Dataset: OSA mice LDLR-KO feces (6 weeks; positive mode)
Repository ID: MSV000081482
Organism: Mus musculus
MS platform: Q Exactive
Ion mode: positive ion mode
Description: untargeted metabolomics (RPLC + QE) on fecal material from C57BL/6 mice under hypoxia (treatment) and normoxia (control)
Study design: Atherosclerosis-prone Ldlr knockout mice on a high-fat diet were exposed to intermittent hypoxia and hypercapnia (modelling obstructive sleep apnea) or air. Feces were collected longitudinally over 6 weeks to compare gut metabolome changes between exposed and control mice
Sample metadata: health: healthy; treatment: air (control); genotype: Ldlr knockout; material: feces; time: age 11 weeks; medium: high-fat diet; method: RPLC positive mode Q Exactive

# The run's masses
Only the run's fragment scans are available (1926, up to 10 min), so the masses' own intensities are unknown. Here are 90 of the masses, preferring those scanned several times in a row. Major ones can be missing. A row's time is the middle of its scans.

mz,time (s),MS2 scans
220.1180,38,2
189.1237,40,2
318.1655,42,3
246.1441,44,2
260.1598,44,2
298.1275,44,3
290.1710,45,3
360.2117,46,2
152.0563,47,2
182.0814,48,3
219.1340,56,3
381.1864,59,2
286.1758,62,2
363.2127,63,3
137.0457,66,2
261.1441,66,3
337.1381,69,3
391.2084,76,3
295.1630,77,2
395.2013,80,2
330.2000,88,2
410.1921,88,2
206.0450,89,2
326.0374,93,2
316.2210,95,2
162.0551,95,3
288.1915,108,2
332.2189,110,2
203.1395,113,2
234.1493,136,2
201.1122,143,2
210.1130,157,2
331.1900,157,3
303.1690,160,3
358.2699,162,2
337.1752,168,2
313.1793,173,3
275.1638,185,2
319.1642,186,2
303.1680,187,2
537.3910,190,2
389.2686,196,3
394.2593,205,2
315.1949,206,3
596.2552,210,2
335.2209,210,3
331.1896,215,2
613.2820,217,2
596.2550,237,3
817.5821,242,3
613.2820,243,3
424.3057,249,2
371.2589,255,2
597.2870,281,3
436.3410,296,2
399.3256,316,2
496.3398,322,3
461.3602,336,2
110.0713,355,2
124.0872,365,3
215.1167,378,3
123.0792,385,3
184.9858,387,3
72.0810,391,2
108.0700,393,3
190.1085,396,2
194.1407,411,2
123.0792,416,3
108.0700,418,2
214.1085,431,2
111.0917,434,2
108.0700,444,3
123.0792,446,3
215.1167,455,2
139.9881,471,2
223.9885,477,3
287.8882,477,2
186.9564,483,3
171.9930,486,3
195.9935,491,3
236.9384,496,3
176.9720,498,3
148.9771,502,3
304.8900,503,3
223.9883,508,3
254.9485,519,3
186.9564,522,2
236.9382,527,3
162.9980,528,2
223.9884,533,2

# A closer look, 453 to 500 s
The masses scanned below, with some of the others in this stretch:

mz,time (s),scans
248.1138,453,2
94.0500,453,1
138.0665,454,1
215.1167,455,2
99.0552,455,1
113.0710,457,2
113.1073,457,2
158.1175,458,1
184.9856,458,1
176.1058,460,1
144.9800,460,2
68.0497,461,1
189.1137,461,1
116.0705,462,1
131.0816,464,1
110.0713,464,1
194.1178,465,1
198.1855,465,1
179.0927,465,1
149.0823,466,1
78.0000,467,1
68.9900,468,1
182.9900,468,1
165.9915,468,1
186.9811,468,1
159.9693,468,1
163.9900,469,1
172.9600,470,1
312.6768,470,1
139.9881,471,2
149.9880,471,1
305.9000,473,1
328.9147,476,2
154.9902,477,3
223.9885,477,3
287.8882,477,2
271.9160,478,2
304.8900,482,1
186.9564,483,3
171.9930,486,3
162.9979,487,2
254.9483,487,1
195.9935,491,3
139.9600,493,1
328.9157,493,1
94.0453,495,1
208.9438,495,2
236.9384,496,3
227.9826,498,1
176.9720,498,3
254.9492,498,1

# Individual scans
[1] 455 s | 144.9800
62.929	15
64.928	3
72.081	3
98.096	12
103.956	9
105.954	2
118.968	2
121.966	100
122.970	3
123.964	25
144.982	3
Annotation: Reads as inorganic or metal-containing ion. Confidence 0.80.

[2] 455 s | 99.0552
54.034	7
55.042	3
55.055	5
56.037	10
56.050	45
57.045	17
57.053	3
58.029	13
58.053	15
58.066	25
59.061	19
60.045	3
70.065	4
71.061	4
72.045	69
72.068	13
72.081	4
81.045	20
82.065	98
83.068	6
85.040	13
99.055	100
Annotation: C4H7N2O+; most likely C4H6N2O as [M+H]+. No structure assigned. Confidence 0.90.
Annotated peaks:
m/z 54.034 C3H4N+
m/z 56.050 C3H6N+
m/z 57.045 C2H5N2+
m/z 58.029 C2H4NO+
m/z 71.061 C3H7N2+
m/z 72.045 C3H6NO+
m/z 81.045 C4H5N2+
m/z 85.040 C3H5N2O+
m/z 99.055 C4H7N2O+ (precursor)

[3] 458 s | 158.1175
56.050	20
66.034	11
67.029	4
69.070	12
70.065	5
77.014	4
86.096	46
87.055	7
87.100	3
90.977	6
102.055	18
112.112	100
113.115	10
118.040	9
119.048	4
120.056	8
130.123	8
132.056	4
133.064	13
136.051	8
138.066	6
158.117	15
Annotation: C8H16NO2+; most likely C8H15NO2 as [M+H]+. No structure assigned. Confidence 0.85.
Structure candidates for C8H15NO2 [M+H]+, most likely first:
2-methyl-4-(2-methylpropyl)-1,3-oxazolidin-5-one, CC(C)CC1NC(C)OC1=O (0.19)
other (0.81)
Annotated peaks:
m/z 56.050 C3H6N+
m/z 66.034 C4H4N+
m/z 69.070 C5H9+
m/z 70.065 C4H8N+
m/z 86.096 C5H12N+
m/z 102.055 C4H8NO2+
m/z 112.112 C7H14N+
m/z 130.123 C7H16NO+
m/z 158.117 C8H16NO2+ (precursor)

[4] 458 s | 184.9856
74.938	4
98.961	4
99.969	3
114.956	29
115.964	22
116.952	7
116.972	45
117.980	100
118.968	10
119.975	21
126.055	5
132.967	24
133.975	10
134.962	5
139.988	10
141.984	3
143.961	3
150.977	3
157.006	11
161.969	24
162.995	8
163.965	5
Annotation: Reads as inorganic or metal-containing ion. Confidence 0.80.

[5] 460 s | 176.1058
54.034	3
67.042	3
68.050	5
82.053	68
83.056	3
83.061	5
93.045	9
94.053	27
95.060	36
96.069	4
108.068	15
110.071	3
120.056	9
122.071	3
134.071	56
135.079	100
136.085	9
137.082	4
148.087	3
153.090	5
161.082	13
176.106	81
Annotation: Fragments with one fitting formula: 68.050 C4H6N+. No formula scored well. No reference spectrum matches.

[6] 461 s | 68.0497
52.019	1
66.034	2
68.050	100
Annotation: C4H6N+; most likely C4H5N as [M+H]+. No structure assigned.

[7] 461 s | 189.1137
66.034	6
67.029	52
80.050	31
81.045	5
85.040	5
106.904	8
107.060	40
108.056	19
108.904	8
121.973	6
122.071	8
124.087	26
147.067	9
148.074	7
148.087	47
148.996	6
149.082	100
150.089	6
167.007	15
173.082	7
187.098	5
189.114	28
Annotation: Ion formula probably C10H13N4+. Confidence 0.69.
Annotated peaks:
m/z 66.034 C4H4N+
m/z 67.029 C3H3N2+
m/z 80.050 C5H6N+
m/z 81.045 C4H5N2+
m/z 107.060 C6H7N2+
m/z 108.056 C5H6N3+
m/z 122.071 C6H8N3+
m/z 124.087 C6H10N3+
m/z 147.067 C7H7N4+
m/z 148.087 C8H10N3+
m/z 149.082 C7H9N4+
m/z 173.082 C9H9N4+
m/z 189.114 C10H13N4+ (precursor)

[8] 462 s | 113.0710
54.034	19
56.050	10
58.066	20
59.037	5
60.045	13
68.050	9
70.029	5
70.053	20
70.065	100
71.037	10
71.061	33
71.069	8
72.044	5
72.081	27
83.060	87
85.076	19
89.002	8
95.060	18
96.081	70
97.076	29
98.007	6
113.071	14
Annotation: C5H9N2O+; most likely C5H8N2O as [M+H]+. No structure assigned. Confidence 0.77.
Annotated peaks:
m/z 54.034 C3H4N+
m/z 56.050 C3H6N+
m/z 58.066 C3H8N+
m/z 60.045 C2H6NO+
m/z 68.050 C4H6N+
m/z 70.029 C3H4NO+
m/z 70.065 C4H8N+
m/z 71.061 C3H7N2+
m/z 72.044 C3H6NO+
m/z 83.060 C4H7N2+
m/z 85.076 C4H9N2+
m/z 95.060 C5H7N2+
m/z 113.071 C5H9N2O+ (precursor)

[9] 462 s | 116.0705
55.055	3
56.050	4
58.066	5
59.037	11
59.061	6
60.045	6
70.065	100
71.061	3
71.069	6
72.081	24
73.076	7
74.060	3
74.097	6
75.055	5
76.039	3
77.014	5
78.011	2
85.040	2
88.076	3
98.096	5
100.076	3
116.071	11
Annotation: [M+H]+ of C5H9NO2, probably Proline, O=C(O)C1CCCN1. Confidence 0.71. Class: Carboxylic acids and derivatives.
Structure candidates for C5H9NO2 [M+H]+, most likely first:
Proline, O=C(O)C1CCCN1 (0.71)
2-(prop-1-enylamino)acetic acid, CC=CNCC(=O)O (0.05)
other (0.24)
Annotated peaks:
m/z 56.050 C3H6N+
m/z 58.066 C3H8N+
m/z 60.045 C2H6NO+
m/z 70.065 C4H8N+ pyrrolinium (proline/pyrrolidine immonium)
m/z 72.081 C4H10N+
m/z 116.071 C5H10NO2+ (precursor)

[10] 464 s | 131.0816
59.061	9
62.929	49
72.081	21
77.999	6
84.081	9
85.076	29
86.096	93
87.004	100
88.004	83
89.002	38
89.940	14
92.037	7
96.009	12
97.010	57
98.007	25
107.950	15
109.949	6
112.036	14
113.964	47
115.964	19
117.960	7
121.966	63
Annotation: Ion formula probably C5H11N2O2+. This scan alone may not settle the call. Some main peaks are unassigned, so the spectrum may be mixed.

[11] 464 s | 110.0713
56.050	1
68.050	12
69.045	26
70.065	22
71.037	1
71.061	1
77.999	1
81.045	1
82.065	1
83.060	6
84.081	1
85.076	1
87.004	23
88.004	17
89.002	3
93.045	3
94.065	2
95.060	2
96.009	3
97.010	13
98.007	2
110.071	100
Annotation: Ion formula C5H8N3+; adduct and structure open. This scan alone may not settle the call. Confidence 0.98.
Annotated peaks:
m/z 56.050 C3H6N+
m/z 68.050 C4H6N+
m/z 69.045 C3H5N2+
m/z 70.065 C4H8N+
m/z 71.061 C3H7N2+
m/z 81.045 C4H5N2+
m/z 83.060 C4H7N2+
m/z 93.045 C5H5N2+
m/z 110.071 C5H8N3+ (precursor)

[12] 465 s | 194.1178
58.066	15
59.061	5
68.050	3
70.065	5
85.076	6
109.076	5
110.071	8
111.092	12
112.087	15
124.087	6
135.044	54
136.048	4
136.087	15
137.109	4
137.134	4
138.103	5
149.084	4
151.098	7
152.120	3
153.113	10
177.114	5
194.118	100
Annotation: C11H16NO2+; most likely C11H15NO2 as [M+H]+. No structure assigned. Confidence 0.82.
Annotated peaks:
m/z 58.066 C3H8N+
m/z 68.050 C4H6N+
m/z 70.065 C4H8N+
m/z 135.044 C8H7O2+
m/z 194.118 C11H16NO2+ (precursor)

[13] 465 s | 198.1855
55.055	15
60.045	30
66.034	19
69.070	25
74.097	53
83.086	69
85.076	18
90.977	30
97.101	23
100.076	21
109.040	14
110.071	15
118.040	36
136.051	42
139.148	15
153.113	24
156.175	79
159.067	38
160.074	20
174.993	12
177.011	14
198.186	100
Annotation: C12H24NO+; most likely C12H23NO as [M+H]+. No structure assigned. Confidence 0.82.
Structure candidates for C12H23NO [M+H]+, most likely first:
N-dec-9-enylacetamide, C=CCCCCCCCCNC(C)=O (0.11)
other (0.89)
Annotated peaks:
m/z 55.055 C4H7+
m/z 60.045 C2H6NO+
m/z 66.034 C4H4N+
m/z 69.070 C5H9+
m/z 74.097 C4H12N+
m/z 83.086 C6H11+
m/z 97.101 C7H13+
m/z 100.076 C5H10NO+
m/z 139.148 C10H19+
m/z 156.175 C10H22N+
m/z 198.186 C12H24NO+ (precursor)

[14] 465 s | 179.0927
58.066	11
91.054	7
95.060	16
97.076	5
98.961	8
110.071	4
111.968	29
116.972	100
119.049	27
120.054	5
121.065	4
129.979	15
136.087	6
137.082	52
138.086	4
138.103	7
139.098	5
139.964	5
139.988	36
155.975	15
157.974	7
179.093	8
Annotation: Ion formula C8H11N4O+; adduct and structure open. This scan alone may not settle the call. Some main peaks are unassigned, so the spectrum may be mixed.

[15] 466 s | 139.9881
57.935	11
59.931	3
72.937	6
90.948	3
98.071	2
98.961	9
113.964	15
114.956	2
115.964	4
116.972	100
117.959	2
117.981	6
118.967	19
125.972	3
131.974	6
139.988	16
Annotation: Reads as inorganic or metal-containing ion. Confidence 0.80.

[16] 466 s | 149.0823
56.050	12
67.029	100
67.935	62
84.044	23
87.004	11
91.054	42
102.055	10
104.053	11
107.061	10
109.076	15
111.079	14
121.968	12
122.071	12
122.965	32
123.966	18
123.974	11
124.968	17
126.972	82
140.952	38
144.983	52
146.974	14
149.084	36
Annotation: C7H9N4+; most likely C7H8N4 as [M+H]+. No structure assigned. Some main peaks are unassigned, so the spectrum may be mixed.

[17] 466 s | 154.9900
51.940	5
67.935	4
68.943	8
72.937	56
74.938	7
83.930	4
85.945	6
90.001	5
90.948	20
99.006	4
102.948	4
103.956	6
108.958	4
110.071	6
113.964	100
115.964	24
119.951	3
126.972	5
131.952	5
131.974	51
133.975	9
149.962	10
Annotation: Reads as inorganic or metal-containing ion. Confidence 0.80.

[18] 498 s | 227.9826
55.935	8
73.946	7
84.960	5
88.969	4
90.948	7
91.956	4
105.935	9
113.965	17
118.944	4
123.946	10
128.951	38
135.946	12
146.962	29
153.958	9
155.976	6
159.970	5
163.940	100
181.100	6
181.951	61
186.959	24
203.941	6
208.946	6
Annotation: Reads as inorganic or metal-containing ion. Confidence 0.80.

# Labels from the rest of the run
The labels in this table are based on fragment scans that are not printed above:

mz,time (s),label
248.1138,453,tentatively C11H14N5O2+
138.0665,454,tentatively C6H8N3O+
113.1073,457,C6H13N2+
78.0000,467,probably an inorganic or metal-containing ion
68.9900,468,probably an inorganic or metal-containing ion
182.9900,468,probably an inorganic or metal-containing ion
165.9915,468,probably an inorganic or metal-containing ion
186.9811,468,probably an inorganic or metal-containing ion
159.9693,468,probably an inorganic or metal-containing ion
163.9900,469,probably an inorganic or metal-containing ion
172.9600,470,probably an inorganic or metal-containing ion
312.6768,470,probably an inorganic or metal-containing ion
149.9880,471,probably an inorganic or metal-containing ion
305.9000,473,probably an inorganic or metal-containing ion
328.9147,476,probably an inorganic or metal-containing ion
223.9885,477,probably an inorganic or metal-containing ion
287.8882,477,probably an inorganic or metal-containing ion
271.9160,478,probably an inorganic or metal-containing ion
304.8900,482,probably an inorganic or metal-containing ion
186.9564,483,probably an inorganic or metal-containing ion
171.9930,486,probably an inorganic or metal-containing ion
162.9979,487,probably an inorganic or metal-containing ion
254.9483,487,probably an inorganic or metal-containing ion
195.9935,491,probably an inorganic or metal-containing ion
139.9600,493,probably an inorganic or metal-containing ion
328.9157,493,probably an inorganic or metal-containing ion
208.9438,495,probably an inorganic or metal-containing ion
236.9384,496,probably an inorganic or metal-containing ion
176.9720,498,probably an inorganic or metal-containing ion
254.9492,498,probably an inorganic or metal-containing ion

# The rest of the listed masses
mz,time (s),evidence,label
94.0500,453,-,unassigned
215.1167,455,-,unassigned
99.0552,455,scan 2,probably C4H6N2O [M+H]+
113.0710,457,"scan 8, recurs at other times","probably C5H8N2O [M+H]+ (perhaps background, or a peak's tail)"
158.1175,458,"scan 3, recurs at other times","probably C8H15NO2 [M+H]+ (perhaps background, or a peak's tail)"
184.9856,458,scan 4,probably an inorganic or metal-containing ion
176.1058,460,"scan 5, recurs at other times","unassigned (perhaps background, or a peak's tail)"
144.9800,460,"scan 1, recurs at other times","probably an inorganic or metal-containing ion (perhaps background, or a peak's tail)"
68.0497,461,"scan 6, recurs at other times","probably C4H5N [M+H]+ (perhaps background, or a peak's tail)"
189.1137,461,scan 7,tentatively C10H13N4+
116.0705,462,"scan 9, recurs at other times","likely Proline, C5H9NO2 [M+H]+ (perhaps background, or a peak's tail)"
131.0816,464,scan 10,tentatively C5H11N2O2+ (the spectrum may be mixed)
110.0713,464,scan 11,probably C5H8N3+
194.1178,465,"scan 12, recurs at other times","probably C11H15NO2 [M+H]+ (perhaps background, or a peak's tail)"
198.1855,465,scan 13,probably C12H23NO [M+H]+
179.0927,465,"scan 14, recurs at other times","probably C8H11N4O+ (the spectrum may be mixed) (perhaps background, or a peak's tail)"
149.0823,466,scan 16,probably C7H8N4 [M+H]+ (the spectrum may be mixed)
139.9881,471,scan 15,probably an inorganic or metal-containing ion
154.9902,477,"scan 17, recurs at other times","probably an inorganic or metal-containing ion (perhaps background, or a peak's tail)"
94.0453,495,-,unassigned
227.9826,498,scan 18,probably an inorganic or metal-containing ion